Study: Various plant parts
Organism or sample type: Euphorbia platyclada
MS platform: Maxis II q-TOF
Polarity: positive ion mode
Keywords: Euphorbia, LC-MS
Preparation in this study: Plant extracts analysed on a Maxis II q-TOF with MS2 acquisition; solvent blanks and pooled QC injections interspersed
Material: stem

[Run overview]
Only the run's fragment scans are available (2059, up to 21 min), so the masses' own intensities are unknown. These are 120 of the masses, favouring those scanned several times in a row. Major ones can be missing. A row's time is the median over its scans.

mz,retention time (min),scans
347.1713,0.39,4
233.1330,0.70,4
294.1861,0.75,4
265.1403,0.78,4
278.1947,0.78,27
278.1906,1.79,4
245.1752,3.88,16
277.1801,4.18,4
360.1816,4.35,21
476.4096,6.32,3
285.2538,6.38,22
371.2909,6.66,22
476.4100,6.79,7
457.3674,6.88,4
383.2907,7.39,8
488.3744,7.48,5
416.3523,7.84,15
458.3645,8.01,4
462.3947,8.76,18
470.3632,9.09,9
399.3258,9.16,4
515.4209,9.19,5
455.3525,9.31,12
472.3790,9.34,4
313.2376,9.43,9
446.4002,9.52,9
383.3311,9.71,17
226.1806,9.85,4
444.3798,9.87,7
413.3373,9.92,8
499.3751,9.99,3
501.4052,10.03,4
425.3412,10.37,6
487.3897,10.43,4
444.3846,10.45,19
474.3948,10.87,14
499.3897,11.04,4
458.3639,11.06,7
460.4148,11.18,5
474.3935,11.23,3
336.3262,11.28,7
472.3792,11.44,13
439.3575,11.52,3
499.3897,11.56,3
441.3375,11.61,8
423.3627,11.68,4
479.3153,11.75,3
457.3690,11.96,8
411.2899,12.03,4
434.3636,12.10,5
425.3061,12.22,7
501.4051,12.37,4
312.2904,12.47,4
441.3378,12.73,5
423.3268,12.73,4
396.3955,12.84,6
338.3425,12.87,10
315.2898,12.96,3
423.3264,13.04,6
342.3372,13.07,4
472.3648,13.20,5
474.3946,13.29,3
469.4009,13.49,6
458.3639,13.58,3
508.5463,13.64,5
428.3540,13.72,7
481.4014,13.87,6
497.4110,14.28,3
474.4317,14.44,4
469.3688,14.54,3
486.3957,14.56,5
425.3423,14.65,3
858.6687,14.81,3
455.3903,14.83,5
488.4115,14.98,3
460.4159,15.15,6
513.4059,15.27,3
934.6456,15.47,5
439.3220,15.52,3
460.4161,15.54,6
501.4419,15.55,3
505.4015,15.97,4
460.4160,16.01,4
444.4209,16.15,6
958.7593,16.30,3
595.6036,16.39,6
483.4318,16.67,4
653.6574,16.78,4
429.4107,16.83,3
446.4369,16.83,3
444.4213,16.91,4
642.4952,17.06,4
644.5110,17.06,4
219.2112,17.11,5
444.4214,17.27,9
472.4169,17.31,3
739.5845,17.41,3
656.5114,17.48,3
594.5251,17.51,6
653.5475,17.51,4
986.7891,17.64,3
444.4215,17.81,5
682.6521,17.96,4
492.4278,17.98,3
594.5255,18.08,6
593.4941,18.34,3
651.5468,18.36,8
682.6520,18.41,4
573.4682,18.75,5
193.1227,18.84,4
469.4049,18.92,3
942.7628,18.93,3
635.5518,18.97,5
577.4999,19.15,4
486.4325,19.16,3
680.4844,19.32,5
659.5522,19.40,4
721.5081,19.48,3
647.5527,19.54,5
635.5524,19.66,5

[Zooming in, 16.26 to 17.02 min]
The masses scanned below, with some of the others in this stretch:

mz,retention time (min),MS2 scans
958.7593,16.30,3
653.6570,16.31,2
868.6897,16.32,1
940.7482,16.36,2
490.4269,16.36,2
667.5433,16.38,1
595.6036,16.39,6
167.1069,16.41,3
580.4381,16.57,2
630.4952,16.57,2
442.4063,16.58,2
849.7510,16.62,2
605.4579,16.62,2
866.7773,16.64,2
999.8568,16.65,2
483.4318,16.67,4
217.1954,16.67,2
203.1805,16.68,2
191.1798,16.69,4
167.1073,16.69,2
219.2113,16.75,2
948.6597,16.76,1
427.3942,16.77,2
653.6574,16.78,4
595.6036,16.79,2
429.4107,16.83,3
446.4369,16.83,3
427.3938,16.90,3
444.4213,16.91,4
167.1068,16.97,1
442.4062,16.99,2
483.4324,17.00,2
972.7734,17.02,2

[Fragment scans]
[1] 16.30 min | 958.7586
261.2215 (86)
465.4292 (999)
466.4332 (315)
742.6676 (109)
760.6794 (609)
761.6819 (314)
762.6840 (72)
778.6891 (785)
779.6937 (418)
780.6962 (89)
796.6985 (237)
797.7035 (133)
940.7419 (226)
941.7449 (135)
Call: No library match. Formula: undetermined. Neutral losses: H2O to 940.7419, C6H10O5 to 796.6985, C6H12O6 to 778.6891.

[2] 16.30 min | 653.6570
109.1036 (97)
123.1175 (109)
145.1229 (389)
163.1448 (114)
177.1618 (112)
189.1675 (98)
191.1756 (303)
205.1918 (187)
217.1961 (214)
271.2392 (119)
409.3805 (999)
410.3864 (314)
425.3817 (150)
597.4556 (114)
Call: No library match. Tentative formulas, best first: C41H85N2O3+, score 0.28.

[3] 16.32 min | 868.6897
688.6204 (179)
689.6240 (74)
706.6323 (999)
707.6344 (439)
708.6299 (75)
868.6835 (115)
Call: Best ion formula, uncertain: C50H94NO10+. This ion alone may not settle the call.
Peak formulas, by exact mass: m/z 688.6204 C44H82NO4+ | m/z 706.6323 C44H84NO5+ | m/z 708.6299 C47H82NO3+ | m/z 868.6835 precursor

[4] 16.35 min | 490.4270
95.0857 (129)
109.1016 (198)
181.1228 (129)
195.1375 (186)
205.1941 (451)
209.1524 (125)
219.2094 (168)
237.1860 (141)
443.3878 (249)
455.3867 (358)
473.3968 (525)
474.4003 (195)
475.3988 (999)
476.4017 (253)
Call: The ion is C31H56NO3+.
Peak formulas, by exact mass: m/z 95.0857 C7H11+ | m/z 109.1016 C8H13+ | m/z 181.1228 C11H17O2+ | m/z 195.1375 C12H19O2+ | m/z 205.1941 C15H25+ | m/z 209.1524 C13H21O2+ | m/z 219.2094 C16H27+ | m/z 237.1860 C15H25O2+ | m/z 443.3878 C30H51O2+ loss of CH5NO | m/z 455.3867 C31H51O2+ loss of H2O + NH3 | m/z 473.3968 C31H53O3+ loss of NH3

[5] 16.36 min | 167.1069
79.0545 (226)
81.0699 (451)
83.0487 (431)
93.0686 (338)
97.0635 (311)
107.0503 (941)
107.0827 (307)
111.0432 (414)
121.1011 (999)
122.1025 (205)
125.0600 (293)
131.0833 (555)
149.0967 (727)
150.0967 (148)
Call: The ion is C10H15O2+.
Peak formulas, by exact mass: m/z 79.0545 C6H7+ loss of C4H8O2 | m/z 81.0699 C6H9+ loss of C4H6O2 | m/z 83.0487 C5H7O+ loss of C5H8O | m/z 93.0686 C7H9+ loss of C3H6O2 | m/z 97.0635 C6H9O+ loss of C4H6O | m/z 107.0503 C7H7O+ loss of C3H8O | m/z 111.0432 C6H7O2+ loss of C4H8 | m/z 125.0600 C7H9O2+ loss of C3H6 | m/z 149.0967 C10H13O+ loss of H2O

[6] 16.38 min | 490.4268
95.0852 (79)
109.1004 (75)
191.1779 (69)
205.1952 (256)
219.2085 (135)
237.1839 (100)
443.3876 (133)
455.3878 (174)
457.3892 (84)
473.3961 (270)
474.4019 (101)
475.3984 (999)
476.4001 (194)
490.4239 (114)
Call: The ion is C31H56NO3+.
Peak formulas, by exact mass: m/z 95.0852 C7H11+ | m/z 109.1004 C8H13+ | m/z 205.1952 C15H25+ | m/z 219.2085 C16H27+ | m/z 237.1839 C15H25O2+ | m/z 443.3876 C30H51O2+ loss of CH5NO | m/z 455.3878 C31H51O2+ loss of H2O + NH3 | m/z 473.3961 C31H53O3+ loss of NH3 | m/z 490.4239 precursor

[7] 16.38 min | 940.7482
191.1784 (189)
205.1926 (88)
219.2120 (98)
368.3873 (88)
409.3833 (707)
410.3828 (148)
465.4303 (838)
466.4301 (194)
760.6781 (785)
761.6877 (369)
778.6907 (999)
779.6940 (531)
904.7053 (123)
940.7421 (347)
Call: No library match. Formula: undetermined. Neutral losses: C6H10O5 to 778.6907, C6H12O6 to 760.6781.

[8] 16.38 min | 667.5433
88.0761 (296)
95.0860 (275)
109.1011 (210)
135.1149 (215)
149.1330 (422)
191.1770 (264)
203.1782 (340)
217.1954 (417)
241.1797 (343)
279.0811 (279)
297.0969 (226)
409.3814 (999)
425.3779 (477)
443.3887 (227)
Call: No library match. Formula: undetermined. Low-mass fragments fit 95.0860 C7H11+, 88.0761 C4H10NO+.

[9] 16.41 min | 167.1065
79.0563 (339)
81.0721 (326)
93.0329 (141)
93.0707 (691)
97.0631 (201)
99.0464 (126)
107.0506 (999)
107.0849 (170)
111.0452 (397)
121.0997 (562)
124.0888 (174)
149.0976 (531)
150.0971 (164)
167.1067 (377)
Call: The ion is C10H15O2+. A better scan would help confirm this.
Peak formulas, by exact mass: m/z 93.0329 C6H5O+ loss of C4H10O | m/z 93.0707 C7H9+ loss of C3H6O2 | m/z 97.0631 C6H9O+ loss of C4H6O | m/z 107.0506 C7H7O+ loss of C3H8O | m/z 107.0849 C8H11+ loss of C2H4O2 | m/z 111.0452 C6H7O2+ loss of C4H8 | m/z 149.0976 C10H13O+ loss of H2O | m/z 167.1067 precursor

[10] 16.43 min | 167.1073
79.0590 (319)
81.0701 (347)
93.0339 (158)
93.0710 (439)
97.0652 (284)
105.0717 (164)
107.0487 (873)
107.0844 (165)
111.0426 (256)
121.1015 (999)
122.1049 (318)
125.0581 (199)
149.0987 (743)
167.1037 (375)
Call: The ion is C10H15O2+.
Peak formulas, by exact mass: m/z 81.0701 C6H9+ loss of C4H6O2 | m/z 93.0339 C6H5O+ loss of C4H10O | m/z 93.0710 C7H9+ loss of C3H6O2 | m/z 97.0652 C6H9O+ loss of C4H6O | m/z 107.0487 C7H7O+ loss of C3H8O | m/z 107.0844 C8H11+ loss of C2H4O2 | m/z 111.0426 C6H7O2+ loss of C4H8 | m/z 125.0581 C7H9O2+ loss of C3H6

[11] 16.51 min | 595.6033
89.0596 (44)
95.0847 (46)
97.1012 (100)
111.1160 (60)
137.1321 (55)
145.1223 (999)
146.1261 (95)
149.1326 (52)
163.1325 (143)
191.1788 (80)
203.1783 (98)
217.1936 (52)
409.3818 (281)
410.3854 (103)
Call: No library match. Tentative formulas, best first: C39H79O3+, score 0.59. The first would be C39H78O3 as [M+H]+. If C39H79O3+: fragments: 217.1936 C16H25+, 163.1325 C8H19O3+, 145.1223 C8H17O2+, 111.1160 C8H15+, 97.1012 C7H13+, 95.0847 C7H11+.

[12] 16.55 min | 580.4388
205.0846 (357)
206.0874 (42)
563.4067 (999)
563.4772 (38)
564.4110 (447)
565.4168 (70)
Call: C37H58NO4+; most likely C37H54O4 as [M+NH4]+. No structure assigned. Likely class: Prenol lipids.
Candidates for C37H54O4 [M+NH4]+, with the chance of each: Cc1c(C)c2c(c3c1OC(C)(CCCC(C)CCCC(C)CCCC(C)C)CC3)C(c1ccc(O)cc1)CC(=O)O2: 0.13 | other: 0.87
Peak formulas, by exact mass: m/z 205.0846 C12H13O3+ | m/z 563.4067 C37H55O4+ loss of NH3

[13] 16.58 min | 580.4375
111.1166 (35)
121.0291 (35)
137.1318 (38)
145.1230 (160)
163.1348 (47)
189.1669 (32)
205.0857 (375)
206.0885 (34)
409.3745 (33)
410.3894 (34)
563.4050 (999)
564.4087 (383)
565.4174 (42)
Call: The ion is C37H58NO4+. Likely class: Prenol lipids.
Peak formulas, by exact mass: m/z 145.1230 C8H17O2+ | m/z 205.0857 C12H13O3+ | m/z 563.4050 C37H55O4+ loss of NH3

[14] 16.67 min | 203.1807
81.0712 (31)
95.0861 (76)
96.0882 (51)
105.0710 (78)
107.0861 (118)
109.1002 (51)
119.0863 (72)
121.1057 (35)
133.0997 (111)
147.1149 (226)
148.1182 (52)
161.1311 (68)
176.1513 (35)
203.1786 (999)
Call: The ion is C15H23+.
Peak formulas, by exact mass: m/z 81.0712 C6H9+ | m/z 95.0861 C7H11+ | m/z 105.0710 C8H9+ loss of C7H14 | m/z 107.0861 C8H11+ loss of C7H12 | m/z 109.1002 C8H13+ loss of C7H10 | m/z 119.0863 C9H11+ loss of C6H12 | m/z 133.0997 C10H13+ loss of C5H10 | m/z 147.1149 C11H15+ loss of C4H8 | m/z 161.1311 C12H17+ loss of C3H6

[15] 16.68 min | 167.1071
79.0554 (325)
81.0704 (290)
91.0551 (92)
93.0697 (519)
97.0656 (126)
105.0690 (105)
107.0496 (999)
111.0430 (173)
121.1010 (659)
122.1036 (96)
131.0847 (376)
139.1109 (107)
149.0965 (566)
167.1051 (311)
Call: The ion is C10H15O2+.
Peak formulas, by exact mass: m/z 79.0554 C6H7+ loss of C4H8O2 | m/z 81.0704 C6H9+ loss of C4H6O2 | m/z 91.0551 C7H7+ loss of C3H8O2 | m/z 93.0697 C7H9+ loss of C3H6O2 | m/z 97.0656 C6H9O+ loss of C4H6O | m/z 105.0690 C8H9+ loss of C2H6O2 | m/z 107.0496 C7H7O+ loss of C3H8O | m/z 111.0430 C6H7O2+ loss of C4H8 | m/z 131.0847 C10H11+ loss of 2 H2O | m/z 139.1109 C9H15O+ loss of CO | m/z 149.0965 C10H13O+ loss of H2O | m/z 167.1051 precursor

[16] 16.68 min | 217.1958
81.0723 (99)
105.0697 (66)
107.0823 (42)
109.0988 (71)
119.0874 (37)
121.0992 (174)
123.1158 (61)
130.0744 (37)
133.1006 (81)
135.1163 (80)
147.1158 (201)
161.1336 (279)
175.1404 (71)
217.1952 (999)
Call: The ion is C16H25+.
Peak formulas, by exact mass: m/z 105.0697 C8H9+ | m/z 133.1006 C10H13+ loss of C6H12 | m/z 147.1158 C11H15+ loss of C5H10 | m/z 161.1336 C12H17+ loss of C4H8 | m/z 217.1952 precursor

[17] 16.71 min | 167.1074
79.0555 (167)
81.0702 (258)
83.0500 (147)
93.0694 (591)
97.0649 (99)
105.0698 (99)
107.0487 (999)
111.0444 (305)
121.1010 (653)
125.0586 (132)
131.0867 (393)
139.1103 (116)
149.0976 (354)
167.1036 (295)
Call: The ion is C10H15O2+.
Peak formulas, by exact mass: m/z 79.0555 C6H7+ loss of C4H8O2 | m/z 81.0702 C6H9+ loss of C4H6O2 | m/z 83.0500 C5H7O+ loss of C5H8O | m/z 93.0694 C7H9+ loss of C3H6O2 | m/z 97.0649 C6H9O+ loss of C4H6O | m/z 105.0698 C8H9+ loss of C2H6O2 | m/z 107.0487 C7H7O+ loss of C3H8O | m/z 111.0444 C6H7O2+ loss of C4H8 | m/z 125.0586 C7H9O2+ loss of C3H6 | m/z 131.0867 C10H11+ loss of 2 H2O | m/z 139.1103 C9H15O+ loss of CO | m/z 149.0976 C10H13O+ loss of H2O

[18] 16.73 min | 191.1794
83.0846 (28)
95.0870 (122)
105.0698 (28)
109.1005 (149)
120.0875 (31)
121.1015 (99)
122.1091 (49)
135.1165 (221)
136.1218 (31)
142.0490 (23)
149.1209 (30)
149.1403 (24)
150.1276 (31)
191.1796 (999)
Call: The ion is C14H23+.
Candidates for C14H24O [M+H-H2O]+, with the chance of each: CC1(C)CCCC2(C)C(CO)=CCCC12: 0.10 | other: 0.90
Peak formulas, by exact mass: m/z 83.0846 C6H11+ | m/z 95.0870 C7H11+ loss of C7H12 | m/z 105.0698 C8H9+ loss of C6H14 | m/z 109.1005 C8H13+ loss of C6H10

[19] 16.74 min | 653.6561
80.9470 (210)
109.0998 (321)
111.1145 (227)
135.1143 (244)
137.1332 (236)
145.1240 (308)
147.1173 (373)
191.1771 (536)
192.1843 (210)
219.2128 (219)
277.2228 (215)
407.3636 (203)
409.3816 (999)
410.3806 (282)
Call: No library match. Tentative formulas, best first: C46H85O+, score 0.53; C41H85N2O3+, score 0.24. The first would be C46H84O as [M+H]+. If C46H85O+: peaks explained: 219.2128 C16H27+, 147.1173 C11H15+, 109.0998 C8H13+.

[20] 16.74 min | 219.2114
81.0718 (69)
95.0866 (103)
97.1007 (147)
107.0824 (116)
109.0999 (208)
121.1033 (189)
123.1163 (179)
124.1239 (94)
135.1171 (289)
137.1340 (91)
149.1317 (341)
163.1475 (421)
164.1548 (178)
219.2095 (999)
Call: The ion is C16H27+.
Peak formulas, by exact mass: m/z 95.0866 C7H11+ | m/z 97.1007 C7H13+ | m/z 109.0999 C8H13+ | m/z 219.2095 precursor

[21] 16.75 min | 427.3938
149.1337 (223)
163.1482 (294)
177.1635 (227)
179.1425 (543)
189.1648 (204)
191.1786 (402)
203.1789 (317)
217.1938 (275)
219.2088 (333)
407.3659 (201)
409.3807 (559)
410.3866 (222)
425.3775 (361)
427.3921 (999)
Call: C30H51O+; most likely C30H50O as [M+H]+. No structure assigned. Likely class: Prenol lipids.
Peak formulas, by exact mass: m/z 179.1425 C12H19O+ | m/z 217.1938 C16H25+ | m/z 219.2088 C16H27+ | m/z 409.3807 C30H49+ loss of H2O | m/z 427.3921 precursor

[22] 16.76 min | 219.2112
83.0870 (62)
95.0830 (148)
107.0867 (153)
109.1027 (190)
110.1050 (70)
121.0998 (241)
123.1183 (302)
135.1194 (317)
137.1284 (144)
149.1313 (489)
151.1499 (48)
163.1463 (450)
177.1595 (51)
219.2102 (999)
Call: The ion is C16H27+.
Peak formulas, by exact mass: m/z 83.0870 C6H11+ | m/z 107.0867 C8H11+ | m/z 109.1027 C8H13+ | m/z 219.2102 precursor

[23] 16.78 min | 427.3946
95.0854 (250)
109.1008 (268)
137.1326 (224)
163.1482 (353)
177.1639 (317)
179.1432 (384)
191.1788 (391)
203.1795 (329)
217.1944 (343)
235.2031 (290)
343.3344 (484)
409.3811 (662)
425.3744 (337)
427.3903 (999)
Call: The ion is C30H51O+.
Peak formulas, by exact mass: m/z 95.0854 C7H11+ | m/z 109.1008 C8H13+ | m/z 179.1432 C12H19O+ | m/z 217.1944 C16H25+ | m/z 235.2031 C16H27O+ | m/z 343.3344 C25H43+ loss of C5H8O | m/z 409.3811 C30H49+ loss of H2O | m/z 427.3903 precursor

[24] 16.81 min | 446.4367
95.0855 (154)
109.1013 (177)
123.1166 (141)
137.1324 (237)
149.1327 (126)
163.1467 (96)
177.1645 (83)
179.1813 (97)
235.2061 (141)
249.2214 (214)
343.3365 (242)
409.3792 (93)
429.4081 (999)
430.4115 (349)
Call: C30H56NO+; most likely C30H52O as [M+NH4]+. No structure assigned.
Peak formulas, by exact mass: m/z 95.0855 C7H11+ | m/z 109.1013 C8H13+ | m/z 179.1813 C13H23+ | m/z 235.2061 C16H27O+ | m/z 249.2214 C17H29O+ | m/z 343.3365 C25H43+ | m/z 429.4081 C30H53O+ loss of NH3

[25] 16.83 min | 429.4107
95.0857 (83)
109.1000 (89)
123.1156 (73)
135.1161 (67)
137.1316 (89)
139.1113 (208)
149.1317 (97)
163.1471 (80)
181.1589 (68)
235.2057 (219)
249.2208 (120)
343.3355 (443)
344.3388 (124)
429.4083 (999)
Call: Elutes with scan 24, and together they fit one molecule, C30H52O, as [M+NH4]+ there and [M+H]+ here. That would make the ion C30H53O+.
Peak formulas, by exact mass: m/z 95.0857 C7H11+ | m/z 109.1000 C8H13+ | m/z 139.1113 C9H15O+ | m/z 181.1589 C12H21O+ | m/z 235.2057 C16H27O+ | m/z 249.2208 C17H29O+ | m/z 343.3355 C25H43+ loss of C5H10O | m/z 429.4083 precursor

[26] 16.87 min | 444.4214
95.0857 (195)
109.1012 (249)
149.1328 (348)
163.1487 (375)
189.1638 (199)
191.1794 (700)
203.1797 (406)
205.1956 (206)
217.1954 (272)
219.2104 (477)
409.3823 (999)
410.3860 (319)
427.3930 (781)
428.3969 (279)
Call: The ion is C30H54NO+. This ion alone may not settle the call.
Peak formulas, by exact mass: m/z 95.0857 C7H11+ | m/z 109.1012 C8H13+ | m/z 205.1956 C15H25+ | m/z 217.1954 C16H25+ | m/z 219.2104 C16H27+ | m/z 409.3823 C30H49+ loss of H2O + NH3 | m/z 427.3930 C30H51O+ loss of NH3

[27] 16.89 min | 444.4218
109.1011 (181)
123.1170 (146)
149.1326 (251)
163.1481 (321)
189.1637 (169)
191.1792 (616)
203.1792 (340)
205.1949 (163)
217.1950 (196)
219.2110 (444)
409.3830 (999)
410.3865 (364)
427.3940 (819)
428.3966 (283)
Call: Best ion formula, uncertain: C30H54NO+. This ion alone may not settle the call.
Peak formulas, by exact mass: m/z 109.1011 C8H13+ | m/z 205.1949 C15H25+ | m/z 217.1950 C16H25+ | m/z 219.2110 C16H27+ | m/z 409.3830 C30H49+ loss of H2O + NH3 | m/z 427.3940 C30H51O+ loss of NH3

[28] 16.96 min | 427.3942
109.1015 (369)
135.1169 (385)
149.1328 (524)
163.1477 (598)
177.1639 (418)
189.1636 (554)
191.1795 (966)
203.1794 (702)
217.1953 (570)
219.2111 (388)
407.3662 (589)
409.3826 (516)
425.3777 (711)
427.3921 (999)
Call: The ion is C30H51O+. Likely class: Prenol lipids.
Peak formulas, by exact mass: m/z 109.1015 C8H13+ | m/z 217.1953 C16H25+ | m/z 219.2111 C16H27+ | m/z 409.3826 C30H49+ loss of H2O | m/z 427.3921 precursor

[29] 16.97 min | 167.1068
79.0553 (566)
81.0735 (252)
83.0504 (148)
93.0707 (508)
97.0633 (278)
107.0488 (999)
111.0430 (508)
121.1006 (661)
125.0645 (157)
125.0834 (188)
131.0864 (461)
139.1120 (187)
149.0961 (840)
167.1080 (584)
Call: The ion is C10H15O2+.
Peak formulas, by exact mass: m/z 79.0553 C6H7+ loss of C4H8O2 | m/z 83.0504 C5H7O+ loss of C5H8O | m/z 93.0707 C7H9+ loss of C3H6O2 | m/z 97.0633 C6H9O+ loss of C4H6O | m/z 107.0488 C7H7O+ loss of C3H8O | m/z 111.0430 C6H7O2+ loss of C4H8 | m/z 131.0864 C10H11+ loss of 2 H2O | m/z 139.1120 C9H15O+ loss of CO | m/z 149.0961 C10H13O+ loss of H2O | m/z 167.1080 precursor

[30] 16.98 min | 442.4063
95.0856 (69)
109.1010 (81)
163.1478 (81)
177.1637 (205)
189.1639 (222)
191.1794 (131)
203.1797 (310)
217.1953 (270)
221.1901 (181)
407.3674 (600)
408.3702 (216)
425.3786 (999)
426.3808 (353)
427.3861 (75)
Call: Best ion formula, uncertain: C30H52NO+. This ion alone may not settle the call.
Peak formulas, by exact mass: m/z 95.0856 C7H11+ | m/z 109.1010 C8H13+ | m/z 217.1953 C16H25+ | m/z 221.1901 C15H25O+ | m/z 407.3674 C30H47+ loss of H2O + NH3 | m/z 425.3786 C30H49O+ loss of NH3

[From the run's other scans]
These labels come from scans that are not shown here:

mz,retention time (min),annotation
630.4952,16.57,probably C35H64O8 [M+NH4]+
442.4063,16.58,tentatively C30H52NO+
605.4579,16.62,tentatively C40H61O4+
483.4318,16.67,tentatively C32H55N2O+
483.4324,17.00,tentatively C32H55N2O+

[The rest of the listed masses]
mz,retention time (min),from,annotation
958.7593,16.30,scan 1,unlabelled
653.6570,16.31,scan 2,unlabelled
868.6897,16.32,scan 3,tentatively C50H94NO10+
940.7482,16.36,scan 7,unlabelled
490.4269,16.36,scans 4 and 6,C31H56NO3+
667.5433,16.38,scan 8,unlabelled
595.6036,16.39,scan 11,unlabelled
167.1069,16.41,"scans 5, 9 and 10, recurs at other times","C10H15O2+ (perhaps background, or a peak's tail)"
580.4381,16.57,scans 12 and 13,probably C37H54O4 [M+NH4]+
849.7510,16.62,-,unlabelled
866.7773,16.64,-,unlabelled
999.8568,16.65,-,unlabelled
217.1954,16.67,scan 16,C16H25+
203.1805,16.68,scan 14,C15H23+
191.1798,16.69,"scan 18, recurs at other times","C14H23+ (perhaps background, or a peak's tail)"
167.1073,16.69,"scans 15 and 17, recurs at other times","C10H15O2+ (perhaps background, or a peak's tail)"
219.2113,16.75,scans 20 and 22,C16H27+
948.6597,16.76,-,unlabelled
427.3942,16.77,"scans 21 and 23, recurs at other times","probably C30H50O [M+H]+ (perhaps background, or a peak's tail)"
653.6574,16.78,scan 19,unlabelled
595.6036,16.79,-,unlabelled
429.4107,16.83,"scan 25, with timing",probably [M+H]+ of the molecule that gives 446.4369 (C30H52O)
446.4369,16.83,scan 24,probably C30H52O [M+NH4]+
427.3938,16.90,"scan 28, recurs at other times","C30H51O+ (perhaps background, or a peak's tail)"
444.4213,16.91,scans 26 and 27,probably C30H54NO+
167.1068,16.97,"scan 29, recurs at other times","C10H15O2+ (perhaps background, or a peak's tail)"
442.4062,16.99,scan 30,tentatively C30H52NO+
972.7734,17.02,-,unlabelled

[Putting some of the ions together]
- At 16.83 min, 2 masses probably come from one molecule, C30H52O: 446.4369 [M+NH4]+ and 429.4107 [M+H]+.